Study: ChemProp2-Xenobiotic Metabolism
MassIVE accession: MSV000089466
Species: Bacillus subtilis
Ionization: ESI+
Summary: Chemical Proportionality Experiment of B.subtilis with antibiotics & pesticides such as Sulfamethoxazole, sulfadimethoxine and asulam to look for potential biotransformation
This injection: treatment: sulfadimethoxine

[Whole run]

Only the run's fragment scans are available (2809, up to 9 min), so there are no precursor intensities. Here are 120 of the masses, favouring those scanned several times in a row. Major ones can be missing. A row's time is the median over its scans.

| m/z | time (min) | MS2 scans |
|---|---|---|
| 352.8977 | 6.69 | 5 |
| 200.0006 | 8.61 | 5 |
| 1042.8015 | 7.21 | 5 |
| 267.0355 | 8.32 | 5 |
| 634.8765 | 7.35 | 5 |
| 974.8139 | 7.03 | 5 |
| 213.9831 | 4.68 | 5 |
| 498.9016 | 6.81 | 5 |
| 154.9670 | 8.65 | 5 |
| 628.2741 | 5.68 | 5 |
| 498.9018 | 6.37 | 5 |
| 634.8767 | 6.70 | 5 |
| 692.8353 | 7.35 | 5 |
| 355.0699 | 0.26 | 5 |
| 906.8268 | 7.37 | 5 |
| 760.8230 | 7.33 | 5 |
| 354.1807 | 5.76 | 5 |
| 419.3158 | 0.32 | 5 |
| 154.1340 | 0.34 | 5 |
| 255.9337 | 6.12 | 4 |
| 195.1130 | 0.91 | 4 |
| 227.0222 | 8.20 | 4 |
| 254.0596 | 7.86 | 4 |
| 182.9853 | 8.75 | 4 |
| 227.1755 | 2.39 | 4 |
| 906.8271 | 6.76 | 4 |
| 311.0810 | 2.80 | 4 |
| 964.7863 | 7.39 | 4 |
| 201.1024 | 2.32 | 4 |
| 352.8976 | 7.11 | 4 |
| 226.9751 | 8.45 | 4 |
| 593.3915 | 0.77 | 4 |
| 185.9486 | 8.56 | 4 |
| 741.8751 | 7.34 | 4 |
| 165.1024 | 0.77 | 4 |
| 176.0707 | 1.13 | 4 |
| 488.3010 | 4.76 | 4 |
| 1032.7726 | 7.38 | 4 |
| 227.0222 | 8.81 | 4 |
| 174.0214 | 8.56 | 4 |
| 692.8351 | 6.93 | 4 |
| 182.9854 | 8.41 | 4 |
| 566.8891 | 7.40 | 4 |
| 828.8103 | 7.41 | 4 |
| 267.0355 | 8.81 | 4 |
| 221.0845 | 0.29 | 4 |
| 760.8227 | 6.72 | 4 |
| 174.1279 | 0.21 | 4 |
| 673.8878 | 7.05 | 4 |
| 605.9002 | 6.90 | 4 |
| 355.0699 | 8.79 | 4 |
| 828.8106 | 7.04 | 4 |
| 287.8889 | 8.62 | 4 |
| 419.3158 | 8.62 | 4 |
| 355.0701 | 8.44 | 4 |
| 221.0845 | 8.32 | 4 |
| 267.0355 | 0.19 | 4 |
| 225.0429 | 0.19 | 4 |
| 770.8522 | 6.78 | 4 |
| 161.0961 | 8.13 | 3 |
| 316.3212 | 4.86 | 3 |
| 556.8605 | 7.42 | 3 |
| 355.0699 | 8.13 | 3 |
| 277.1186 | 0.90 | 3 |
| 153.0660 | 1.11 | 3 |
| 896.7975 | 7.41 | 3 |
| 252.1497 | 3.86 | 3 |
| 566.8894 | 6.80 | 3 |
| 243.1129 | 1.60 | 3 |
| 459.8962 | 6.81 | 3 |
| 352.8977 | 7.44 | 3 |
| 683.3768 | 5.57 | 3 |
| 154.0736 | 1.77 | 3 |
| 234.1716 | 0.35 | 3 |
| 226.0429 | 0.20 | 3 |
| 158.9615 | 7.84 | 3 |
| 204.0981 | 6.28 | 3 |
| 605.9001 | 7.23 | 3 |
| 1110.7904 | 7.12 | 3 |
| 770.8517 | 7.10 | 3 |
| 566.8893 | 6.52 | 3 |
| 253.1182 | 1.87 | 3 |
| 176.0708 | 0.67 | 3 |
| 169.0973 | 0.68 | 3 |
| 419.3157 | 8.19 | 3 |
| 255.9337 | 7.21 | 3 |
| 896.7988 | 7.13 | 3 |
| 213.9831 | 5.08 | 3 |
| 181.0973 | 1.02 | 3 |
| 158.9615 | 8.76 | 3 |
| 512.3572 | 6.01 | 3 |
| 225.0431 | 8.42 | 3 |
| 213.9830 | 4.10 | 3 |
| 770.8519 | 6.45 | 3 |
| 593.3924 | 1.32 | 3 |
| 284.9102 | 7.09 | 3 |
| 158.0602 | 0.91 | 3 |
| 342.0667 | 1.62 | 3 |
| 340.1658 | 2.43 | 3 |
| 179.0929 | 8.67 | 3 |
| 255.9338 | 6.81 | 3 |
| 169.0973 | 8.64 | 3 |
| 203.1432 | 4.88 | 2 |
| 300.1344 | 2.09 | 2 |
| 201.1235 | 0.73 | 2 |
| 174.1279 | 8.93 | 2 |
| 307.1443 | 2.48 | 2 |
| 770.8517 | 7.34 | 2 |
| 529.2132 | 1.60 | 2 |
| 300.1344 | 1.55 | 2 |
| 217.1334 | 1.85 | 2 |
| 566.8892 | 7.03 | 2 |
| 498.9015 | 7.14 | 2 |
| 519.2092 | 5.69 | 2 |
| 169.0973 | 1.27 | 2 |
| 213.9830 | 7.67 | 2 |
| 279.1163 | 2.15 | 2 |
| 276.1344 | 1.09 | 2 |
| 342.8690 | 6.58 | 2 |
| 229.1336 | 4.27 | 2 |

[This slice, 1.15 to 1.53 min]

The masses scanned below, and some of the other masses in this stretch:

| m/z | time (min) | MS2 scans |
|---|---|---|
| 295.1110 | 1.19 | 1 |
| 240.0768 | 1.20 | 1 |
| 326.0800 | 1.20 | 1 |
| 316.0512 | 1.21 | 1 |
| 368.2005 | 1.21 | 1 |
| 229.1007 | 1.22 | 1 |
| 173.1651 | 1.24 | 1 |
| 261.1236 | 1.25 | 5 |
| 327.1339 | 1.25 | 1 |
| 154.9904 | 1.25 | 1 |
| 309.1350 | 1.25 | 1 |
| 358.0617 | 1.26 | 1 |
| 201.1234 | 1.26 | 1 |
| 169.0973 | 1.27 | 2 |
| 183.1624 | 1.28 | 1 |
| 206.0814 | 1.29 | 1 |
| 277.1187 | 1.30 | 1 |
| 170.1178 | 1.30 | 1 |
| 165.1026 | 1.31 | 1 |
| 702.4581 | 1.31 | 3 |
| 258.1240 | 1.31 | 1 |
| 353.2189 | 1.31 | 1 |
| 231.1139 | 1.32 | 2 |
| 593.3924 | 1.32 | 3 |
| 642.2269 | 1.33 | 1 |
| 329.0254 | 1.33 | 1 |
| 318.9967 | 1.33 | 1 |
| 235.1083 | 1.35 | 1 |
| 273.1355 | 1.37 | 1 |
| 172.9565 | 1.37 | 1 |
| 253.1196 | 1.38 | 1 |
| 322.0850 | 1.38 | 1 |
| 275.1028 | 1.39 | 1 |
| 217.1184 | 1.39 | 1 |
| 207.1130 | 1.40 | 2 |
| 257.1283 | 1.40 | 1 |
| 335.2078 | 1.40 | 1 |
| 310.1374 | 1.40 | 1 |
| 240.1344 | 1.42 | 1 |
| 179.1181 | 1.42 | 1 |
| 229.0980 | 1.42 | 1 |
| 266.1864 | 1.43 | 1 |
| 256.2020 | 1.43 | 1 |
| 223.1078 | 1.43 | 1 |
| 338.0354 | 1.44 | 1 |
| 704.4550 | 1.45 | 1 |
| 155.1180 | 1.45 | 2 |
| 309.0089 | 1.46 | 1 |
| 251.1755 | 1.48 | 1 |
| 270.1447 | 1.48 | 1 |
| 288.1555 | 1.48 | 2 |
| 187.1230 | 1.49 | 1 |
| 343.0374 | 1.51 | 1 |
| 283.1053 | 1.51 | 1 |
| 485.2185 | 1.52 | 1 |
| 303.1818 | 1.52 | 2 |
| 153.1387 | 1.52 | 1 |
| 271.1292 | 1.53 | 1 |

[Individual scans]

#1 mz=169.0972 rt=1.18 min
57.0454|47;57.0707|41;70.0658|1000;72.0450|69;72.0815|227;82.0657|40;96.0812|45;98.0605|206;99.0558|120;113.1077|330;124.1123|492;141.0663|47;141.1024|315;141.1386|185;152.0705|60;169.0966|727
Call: Tentatively Cyclo(-Ala-Pro), CC1N=C(O)C2CCCN2C1=O (C8H12N2O2, [M+H]+).
Annotated peaks: m/z 57.0454 C2H5N2+; m/z 57.0707 C4H9+; m/z 70.0658 C4H8N+ loss of C4H5NO2; m/z 72.0450 C3H6NO+ loss of C5H7NO; m/z 72.0815 C4H10N+ loss of C4H3NO2; m/z 82.0657 C5H8N+ loss of C3H5NO2; m/z 96.0812 C6H10N+ loss of C2H3NO2; m/z 98.0605 C5H8NO+ loss of C3H5NO; m/z 99.0558 C4H7N2O+ loss of C4H6O; m/z 113.1077 C6H13N2+ loss of C2O2; m/z 141.0663 C6H9N2O2+ loss of C2H4; m/z 141.1024 C7H13N2O+ loss of CO; m/z 152.0705 C8H10NO2+ loss of NH3; m/z 169.0966 precursor
Chance of each structure for C8H12N2O2 [M+H]+: Cyclo(-Ala-Pro), CC1N=C(O)C2CCCN2C1=O (0.64); 3-methyl-6-propan-2-ylidenepiperazine-2,5-dione, CC(C)=C1NC(=O)C(C)NC1=O (0.03); other (0.33)

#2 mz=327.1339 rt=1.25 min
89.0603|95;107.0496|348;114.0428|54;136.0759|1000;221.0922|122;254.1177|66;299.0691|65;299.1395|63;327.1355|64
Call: Composition C18H19N2O4+; not identified further. Likely class: Carboxylic acids and derivatives.
Annotated peaks: m/z 107.0496 C7H7O+; m/z 136.0759 C8H10NO+; m/z 221.0922 C11H13N2O3+; m/z 254.1177 C16H16NO2+ loss of C2H3NO2; m/z 299.1395 C17H19N2O3+ loss of CO; m/z 327.1355 precursor

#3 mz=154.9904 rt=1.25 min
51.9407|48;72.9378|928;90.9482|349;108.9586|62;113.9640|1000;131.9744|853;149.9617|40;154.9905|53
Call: Reads as inorganic or metal-containing ion.

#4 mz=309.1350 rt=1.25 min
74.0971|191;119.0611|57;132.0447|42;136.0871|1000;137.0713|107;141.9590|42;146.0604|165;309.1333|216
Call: C17H17N4O2+; most likely C17H16N4O2 as [M+H]+. No structure assigned.
Annotated peaks: m/z 119.0611 C7H7N2+; m/z 132.0447 C8H6NO+; m/z 136.0871 C7H10N3+; m/z 137.0713 C7H9N2O+; m/z 146.0604 C9H8NO+; m/z 309.1333 precursor

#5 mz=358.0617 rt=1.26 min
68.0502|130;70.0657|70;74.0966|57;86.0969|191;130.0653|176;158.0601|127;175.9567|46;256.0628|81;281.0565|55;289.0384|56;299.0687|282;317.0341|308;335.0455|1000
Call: Fragments with one fitting formula: 158.0601 C10H8NO+, 130.0653 C9H8N+, 86.0969 C5H12N+, 74.0966 C4H12N+, 70.0657 C4H8N+. Possible markers: 130.0653 (indole methylene), 86.0969 (leucine or isoleucine immonium).

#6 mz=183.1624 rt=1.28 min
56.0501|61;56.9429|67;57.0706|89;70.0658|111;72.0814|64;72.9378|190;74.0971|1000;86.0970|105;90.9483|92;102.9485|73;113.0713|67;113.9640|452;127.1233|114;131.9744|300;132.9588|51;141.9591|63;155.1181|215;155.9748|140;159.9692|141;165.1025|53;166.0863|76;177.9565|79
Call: Fragments with one fitting formula: 127.1233 C7H15N2+, 86.0970 C5H12N+.

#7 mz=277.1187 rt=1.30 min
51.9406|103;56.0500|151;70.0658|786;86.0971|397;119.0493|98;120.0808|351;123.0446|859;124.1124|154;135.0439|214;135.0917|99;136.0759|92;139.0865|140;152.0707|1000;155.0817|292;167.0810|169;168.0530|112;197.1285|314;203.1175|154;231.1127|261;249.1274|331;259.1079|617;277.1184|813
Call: [M+H]+ of C14H16N2O4; a weak lead is JS-3, O=C1NC(Cc2ccc(O)c(O)c2)C(=O)N2CCCC12 or something close to it. Likely class: Carboxylic acids and derivatives.
Annotated peaks: m/z 56.0500 C3H6N+; m/z 70.0658 C4H8N+; m/z 86.0971 C5H12N+; m/z 119.0493 C8H7O+; m/z 120.0808 C8H10N+; m/z 123.0446 C7H7O2+; m/z 124.1124 C8H14N+; m/z 135.0439 C8H7O2+; m/z 135.0917 C8H11N2+; m/z 136.0759 C8H10NO+; m/z 139.0865 C7H11N2O+; m/z 152.0707 C8H10NO2+; m/z 155.0817 C7H11N2O2+; m/z 167.0810 C8H11N2O2+; m/z 168.0530 C7H8N2O3+•; m/z 203.1175 C12H15N2O+ loss of C2H2O3; m/z 231.1127 C13H15N2O2+ loss of CH2O2; m/z 259.1079 C14H15N2O3+ loss of H2O; m/z 277.1184 precursor
Chance of each structure for C14H16N2O4 [M+H]+: JS-3, O=C1NC(Cc2ccc(O)c(O)c2)C(=O)N2CCCC12 (0.29); other (0.71)

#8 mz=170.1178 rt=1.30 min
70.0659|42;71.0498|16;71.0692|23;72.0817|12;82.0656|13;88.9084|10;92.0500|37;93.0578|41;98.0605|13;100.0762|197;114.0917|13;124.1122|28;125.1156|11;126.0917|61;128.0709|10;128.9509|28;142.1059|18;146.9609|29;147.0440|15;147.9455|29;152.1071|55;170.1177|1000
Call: C9H16NO2+; most likely C9H15NO2 as [M+H]+. No structure assigned.
Annotated peaks: m/z 70.0659 C4H8N+; m/z 71.0498 C4H7O+ loss of C5H9NO; m/z 72.0817 C4H10N+ loss of C5H6O2; m/z 82.0656 C5H8N+ loss of C4H8O2; m/z 92.0500 C6H6N+; m/z 93.0578 C6H7N+•; m/z 98.0605 C5H8NO+ loss of C4H8O; m/z 100.0762 C5H10NO+ loss of C4H6O; m/z 114.0917 C6H12NO+ loss of C3H4O; m/z 124.1122 C8H14N+ loss of CH2O2; m/z 126.0917 C7H12NO+ loss of C2H4O; m/z 128.0709 C6H10NO2+ loss of C3H6; m/z 152.1071 C9H14NO+ loss of H2O; m/z 170.1177 precursor

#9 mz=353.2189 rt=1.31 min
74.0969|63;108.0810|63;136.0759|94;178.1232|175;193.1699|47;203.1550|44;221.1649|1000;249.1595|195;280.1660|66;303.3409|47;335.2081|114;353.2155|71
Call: Tentative composition C17H29N4O4+.
Annotated peaks: m/z 74.0969 C4H12N+; m/z 108.0810 C7H10N+; m/z 136.0759 C8H10NO+; m/z 178.1232 C11H16NO+; m/z 193.1699 C12H21N2+; m/z 203.1550 C13H19N2+; m/z 221.1649 C13H21N2O+; m/z 249.1595 C14H21N2O2+; m/z 280.1660 C14H22N3O3+ loss of C3H7NO; m/z 335.2081 C17H27N4O3+ loss of H2O; m/z 353.2155 precursor

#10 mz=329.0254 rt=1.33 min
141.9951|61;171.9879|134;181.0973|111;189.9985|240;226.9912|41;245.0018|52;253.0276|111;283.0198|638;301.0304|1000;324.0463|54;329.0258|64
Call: Formula candidates: C11H9N2O10+ 0.94. The first would be C11H8N2O10 as [M+H]+. Under C11H9N2O10+: fragments: 301.0304 C10H9N2O9+, 283.0198 C10H7N2O8+, 189.9985 C5H4NO7+. Neutral losses: CO to 301.0304, CH2O2 to 283.0198.

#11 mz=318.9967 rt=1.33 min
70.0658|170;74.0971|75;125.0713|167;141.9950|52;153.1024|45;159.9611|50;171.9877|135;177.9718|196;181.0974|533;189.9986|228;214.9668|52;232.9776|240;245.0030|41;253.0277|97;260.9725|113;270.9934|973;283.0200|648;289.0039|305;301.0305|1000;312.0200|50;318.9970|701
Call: Neutral losses: HCl to 283.0200, CH4S to 270.9934.

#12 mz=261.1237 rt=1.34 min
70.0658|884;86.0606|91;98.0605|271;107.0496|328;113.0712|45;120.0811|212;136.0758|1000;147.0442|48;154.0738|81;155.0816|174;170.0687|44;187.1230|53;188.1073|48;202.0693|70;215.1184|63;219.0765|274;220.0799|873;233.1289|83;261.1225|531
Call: [M+H]+ of C14H16N2O3; probably cyclo(tyrosyl-prolyl), O=C1NC(Cc2ccc(O)cc2)C(=O)N2CCCC12 or a near isomer. Likely class: Carboxylic acids and derivatives.
Annotated peaks: m/z 70.0658 C4H8N+; m/z 86.0606 C4H8NO+; m/z 98.0605 C5H8NO+; m/z 107.0496 C7H7O+; m/z 113.0712 C5H9N2O+; m/z 120.0811 C8H10N+; m/z 136.0758 C8H10NO+; m/z 147.0442 C9H7O2+; m/z 155.0816 C7H11N2O2+; m/z 187.1230 C12H15N2+ loss of C2H2O3; m/z 188.1073 C12H14NO+ loss of C2H3NO2; m/z 215.1184 C13H15N2O+ loss of CH2O2; m/z 219.0765 C11H11N2O3+ loss of C3H6; m/z 233.1289 C13H17N2O2+ loss of CO; m/z 261.1225 precursor

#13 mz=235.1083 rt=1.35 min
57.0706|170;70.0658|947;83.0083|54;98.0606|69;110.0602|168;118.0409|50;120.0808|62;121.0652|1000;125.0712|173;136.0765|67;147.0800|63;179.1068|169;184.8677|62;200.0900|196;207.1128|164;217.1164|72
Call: Neutral losses: CO to 207.1128. Fragments with one fitting formula: 125.0712 C6H9N2O+, 121.0652 C8H9O+, 120.0808 C8H10N+, 110.0602 C6H8NO+, 98.0606 C5H8NO+.

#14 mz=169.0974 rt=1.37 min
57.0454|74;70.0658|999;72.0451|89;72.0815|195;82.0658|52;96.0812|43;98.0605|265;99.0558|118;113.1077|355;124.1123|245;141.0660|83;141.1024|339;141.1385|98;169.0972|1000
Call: Tentatively Cyclo(-Ala-Pro), CC1N=C(O)C2CCCN2C1=O (C8H12N2O2, [M+H]+).
Annotated peaks: m/z 57.0454 C2H5N2+; m/z 70.0658 C4H8N+ loss of C4H5NO2; m/z 72.0451 C3H6NO+ loss of C5H7NO; m/z 72.0815 C4H10N+ loss of C4H3NO2; m/z 82.0658 C5H8N+ loss of C3H5NO2; m/z 96.0812 C6H10N+ loss of C2H3NO2; m/z 98.0605 C5H8NO+ loss of C3H5NO; m/z 99.0558 C4H7N2O+ loss of C4H6O; m/z 113.1077 C6H13N2+ loss of C2O2; m/z 141.0660 C6H9N2O2+ loss of C2H4; m/z 141.1024 C7H13N2O+ loss of CO; m/z 169.0972 precursor
Chance of each structure for C8H12N2O2 [M+H]+: Cyclo(-Ala-Pro), CC1N=C(O)C2CCCN2C1=O (0.64); 3-methyl-6-propan-2-ylidenepiperazine-2,5-dione, CC(C)=C1NC(=O)C(C)NC1=O (0.03); other (0.33)

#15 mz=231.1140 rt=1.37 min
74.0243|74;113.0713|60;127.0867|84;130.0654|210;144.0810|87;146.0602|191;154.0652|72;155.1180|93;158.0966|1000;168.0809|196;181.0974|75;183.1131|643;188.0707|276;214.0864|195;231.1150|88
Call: Fragments with one fitting formula: 158.0966 C11H12N+, 155.1180 C8H15N2O+, 144.0810 C10H10N+, 130.0654 C9H8N+, 113.0713 C5H9N2O+. Possible markers: 130.0654 (indole methylene).

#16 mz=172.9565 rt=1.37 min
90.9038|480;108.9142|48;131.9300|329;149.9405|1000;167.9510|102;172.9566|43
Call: Reads as inorganic or metal-containing ion.

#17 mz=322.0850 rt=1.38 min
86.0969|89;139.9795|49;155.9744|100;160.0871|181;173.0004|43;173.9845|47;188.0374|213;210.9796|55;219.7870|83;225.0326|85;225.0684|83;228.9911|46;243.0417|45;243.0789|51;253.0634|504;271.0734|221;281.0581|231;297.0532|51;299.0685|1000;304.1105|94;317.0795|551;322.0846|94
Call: Likely iron adduct ion: FeC13H20N3O3+.

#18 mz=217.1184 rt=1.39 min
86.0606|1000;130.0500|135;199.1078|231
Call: C9H17N2O4+; most likely C9H16N2O4 as [M+H]+. No structure assigned. Likely class: Carboxylic acids and derivatives.
Annotated peaks: m/z 86.0606 C4H8NO+; m/z 130.0500 C5H8NO3+ loss of C4H9NO; m/z 199.1078 C9H15N2O3+ loss of H2O

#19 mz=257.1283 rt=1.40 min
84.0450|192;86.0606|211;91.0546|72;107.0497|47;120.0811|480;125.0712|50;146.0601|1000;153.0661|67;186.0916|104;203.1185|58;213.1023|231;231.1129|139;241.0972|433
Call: Formula candidates: C15H17N2O2+ 0.72. The first would be C15H16N2O2 as [M+H]+. Under C15H17N2O2+: assigned product ions: 241.0972 C14H13N2O2+, 231.1129 C13H15N2O2+, 213.1023 C13H13N2O+, 203.1185 C12H15N2O+, 186.0916 C12H12NO+, 153.0661 C7H9N2O2+, 146.0601 C9H8NO+, 125.0712 C6H9N2O+, 120.0811 C8H10N+, 107.0497 C7H7O+, 91.0546 C7H7+, 86.0606 C4H8NO+, 84.0450 C4H6NO+.

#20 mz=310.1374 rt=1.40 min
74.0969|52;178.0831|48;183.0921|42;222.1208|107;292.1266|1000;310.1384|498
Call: C12H21N3NaO5+; most likely C12H21N3O5 as [M+Na]+. No structure assigned. Likely class: Carboxylic acids and derivatives.
Annotated peaks: m/z 74.0969 C4H12N+; m/z 178.0831 C5H12N3O4+; m/z 222.1208 C9H17N3NaO2+ loss of C3H4O3; m/z 292.1266 C12H19N3NaO4+ loss of H2O; m/z 310.1384 precursor

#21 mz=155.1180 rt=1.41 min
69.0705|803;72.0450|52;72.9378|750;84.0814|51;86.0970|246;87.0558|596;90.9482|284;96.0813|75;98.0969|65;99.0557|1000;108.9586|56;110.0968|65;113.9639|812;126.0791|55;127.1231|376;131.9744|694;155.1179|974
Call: C8H15N2O+; most likely C8H14N2O as [M+H]+. No structure assigned.
Annotated peaks: m/z 69.0705 C5H9+ loss of C3H6N2O; m/z 72.0450 C3H6NO+ loss of C5H9N; m/z 84.0814 C5H10N+ loss of C3H5NO; m/z 86.0970 C5H12N+ loss of C3H3NO; m/z 87.0558 C3H7N2O+ loss of C5H8; m/z 96.0813 C6H10N+ loss of C2H5NO; m/z 98.0969 C6H12N+ loss of C2H3NO; m/z 99.0557 C4H7N2O+ loss of C4H8; m/z 110.0968 C7H12N+ loss of CH3NO; m/z 127.1231 C7H15N2+ loss of CO; m/z 155.1179 precursor

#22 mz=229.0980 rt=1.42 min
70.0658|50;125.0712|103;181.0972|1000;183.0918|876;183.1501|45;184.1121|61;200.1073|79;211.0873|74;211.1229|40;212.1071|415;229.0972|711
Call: C13H13N2O2+; most likely C13H12N2O2 as [M+H]+. No structure assigned.

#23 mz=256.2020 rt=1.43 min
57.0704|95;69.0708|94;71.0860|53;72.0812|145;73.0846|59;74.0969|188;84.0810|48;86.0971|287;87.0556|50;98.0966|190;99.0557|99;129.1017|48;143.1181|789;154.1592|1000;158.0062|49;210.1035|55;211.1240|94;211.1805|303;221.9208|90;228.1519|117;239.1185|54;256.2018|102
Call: Composition C13H26N3O2+; not identified further. Likely class: Carboxylic acids and derivatives.
Annotated peaks: m/z 57.0704 C4H9+; m/z 69.0708 C5H9+; m/z 71.0860 C5H11+; m/z 72.0812 C4H10N+; m/z 74.0969 C4H12N+; m/z 84.0810 C5H10N+; m/z 86.0971 C5H12N+; m/z 87.0556 C3H7N2O+; m/z 98.0966 C6H12N+; m/z 99.0557 C4H7N2O+; m/z 129.1017 C6H13N2O+; m/z 143.1181 C7H15N2O+; m/z 154.1592 C10H20N+; m/z 211.1805 C12H23N2O+ loss of CH3NO; m/z 256.2018 precursor

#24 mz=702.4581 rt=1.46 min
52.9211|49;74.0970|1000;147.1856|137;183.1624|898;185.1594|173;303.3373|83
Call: Formula candidates: C40H64NO9+ 0.31. Fragments with one fitting formula: 74.0970 C4H12N+.

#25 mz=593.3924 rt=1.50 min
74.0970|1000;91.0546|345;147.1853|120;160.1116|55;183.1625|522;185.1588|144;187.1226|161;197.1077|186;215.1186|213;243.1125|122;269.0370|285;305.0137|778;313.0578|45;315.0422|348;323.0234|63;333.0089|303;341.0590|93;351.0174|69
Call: Fragments with one fitting formula: 91.0546 C7H7+, 74.0970 C4H12N+. Possible markers: 91.0546 (benzyl or tropylium).

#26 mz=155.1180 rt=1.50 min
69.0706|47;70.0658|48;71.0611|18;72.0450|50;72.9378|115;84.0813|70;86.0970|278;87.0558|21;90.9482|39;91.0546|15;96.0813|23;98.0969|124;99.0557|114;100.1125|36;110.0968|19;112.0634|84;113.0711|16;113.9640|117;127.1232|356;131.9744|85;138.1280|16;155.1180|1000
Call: C8H15N2O+; most likely C8H14N2O as [M+H]+. No structure assigned.
Annotated peaks: m/z 69.0706 C5H9+ loss of C3H6N2O; m/z 70.0658 C4H8N+ loss of C4H7NO; m/z 71.0611 C3H7N2+ loss of C5H8O; m/z 72.0450 C3H6NO+ loss of C5H9N; m/z 84.0813 C5H10N+ loss of C3H5NO; m/z 86.0970 C5H12N+ loss of C3H3NO; m/z 87.0558 C3H7N2O+ loss of C5H8; m/z 91.0546 C7H7+; m/z 96.0813 C6H10N+ loss of C2H5NO; m/z 98.0969 C6H12N+ loss of C2H3NO; m/z 99.0557 C4H7N2O+ loss of C4H8; m/z 100.1125 C6H14N+ loss of C2HNO; m/z 110.0968 C7H12N+ loss of CH3NO; m/z 113.0711 C5H9N2O+ loss of C3H6; m/z 127.1232 C7H15N2+ loss of CO; m/z 155.1180 precursor

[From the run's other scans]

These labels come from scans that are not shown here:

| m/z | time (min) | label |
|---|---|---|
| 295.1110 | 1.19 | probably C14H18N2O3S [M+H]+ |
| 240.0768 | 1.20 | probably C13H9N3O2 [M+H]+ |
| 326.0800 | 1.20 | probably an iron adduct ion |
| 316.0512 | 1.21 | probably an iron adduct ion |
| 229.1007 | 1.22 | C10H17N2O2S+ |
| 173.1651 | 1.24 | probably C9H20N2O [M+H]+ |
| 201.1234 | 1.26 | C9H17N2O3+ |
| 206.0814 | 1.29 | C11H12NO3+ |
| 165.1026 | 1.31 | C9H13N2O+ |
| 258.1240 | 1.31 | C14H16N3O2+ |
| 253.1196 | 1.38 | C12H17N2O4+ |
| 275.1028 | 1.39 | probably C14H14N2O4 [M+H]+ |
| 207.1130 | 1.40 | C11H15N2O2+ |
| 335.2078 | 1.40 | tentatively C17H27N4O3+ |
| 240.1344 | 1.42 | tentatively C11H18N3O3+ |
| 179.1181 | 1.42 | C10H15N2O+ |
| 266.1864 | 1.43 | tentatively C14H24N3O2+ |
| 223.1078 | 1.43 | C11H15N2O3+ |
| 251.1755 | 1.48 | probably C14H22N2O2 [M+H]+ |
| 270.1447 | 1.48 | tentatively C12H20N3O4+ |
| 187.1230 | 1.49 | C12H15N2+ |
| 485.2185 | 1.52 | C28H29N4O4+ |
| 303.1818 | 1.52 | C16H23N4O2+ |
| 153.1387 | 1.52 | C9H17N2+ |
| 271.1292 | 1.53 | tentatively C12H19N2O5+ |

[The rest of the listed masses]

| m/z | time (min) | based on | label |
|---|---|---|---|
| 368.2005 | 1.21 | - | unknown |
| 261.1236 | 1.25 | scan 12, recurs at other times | likely cyclo(tyrosyl-prolyl) or an isomer, C14H16N2O3 [M+H]+ (perhaps background, or a peak's tail) |
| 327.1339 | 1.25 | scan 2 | C18H19N2O4+ |
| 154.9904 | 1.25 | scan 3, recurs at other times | probably an inorganic or metal-containing ion (perhaps background, or a peak's tail) |
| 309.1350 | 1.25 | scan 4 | probably C17H16N4O2 [M+H]+ |
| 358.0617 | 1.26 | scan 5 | unknown |
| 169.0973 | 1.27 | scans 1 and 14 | tentatively Cyclo(-Ala-Pro), C8H12N2O2 [M+H]+ |
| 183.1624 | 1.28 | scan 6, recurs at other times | unknown (perhaps background, or a peak's tail) |
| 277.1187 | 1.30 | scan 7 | tentatively JS-3 or an isomer, C14H16N2O4 [M+H]+ |
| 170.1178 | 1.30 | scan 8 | probably C9H15NO2 [M+H]+ |
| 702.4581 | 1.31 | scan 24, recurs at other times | unknown (perhaps background, or a peak's tail) |
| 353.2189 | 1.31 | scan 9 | tentatively C17H29N4O4+ |
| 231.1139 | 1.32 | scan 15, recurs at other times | unknown (perhaps background, or a peak's tail) |
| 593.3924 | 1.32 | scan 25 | unknown |
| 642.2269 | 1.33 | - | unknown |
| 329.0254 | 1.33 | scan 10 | unknown |
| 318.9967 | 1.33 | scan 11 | unknown |
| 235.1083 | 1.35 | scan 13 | unknown |
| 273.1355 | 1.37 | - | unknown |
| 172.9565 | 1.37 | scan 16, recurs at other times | probably an inorganic or metal-containing ion (perhaps background, or a peak's tail) |
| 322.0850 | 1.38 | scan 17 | probably an iron adduct ion |
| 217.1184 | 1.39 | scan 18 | probably C9H16N2O4 [M+H]+ |
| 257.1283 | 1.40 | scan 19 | unknown |
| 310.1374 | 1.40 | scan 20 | probably C12H21N3O5 [M+Na]+ |
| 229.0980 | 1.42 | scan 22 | probably C13H12N2O2 [M+H]+ |
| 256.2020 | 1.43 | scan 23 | C13H26N3O2+ |
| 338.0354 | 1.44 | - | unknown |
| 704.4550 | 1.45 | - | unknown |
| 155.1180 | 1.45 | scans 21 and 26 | probably C8H14N2O [M+H]+ |
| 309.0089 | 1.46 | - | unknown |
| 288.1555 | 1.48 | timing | probably [M+H]+ of the molecule that gives 310.1374 (C12H21N3O5) |
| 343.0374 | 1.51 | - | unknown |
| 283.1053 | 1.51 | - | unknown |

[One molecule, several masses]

- At 1.40 min, 2 masses probably come from one molecule, C12H21N3O5: 310.1374 [M+Na]+ and 288.1555 [M+H]+.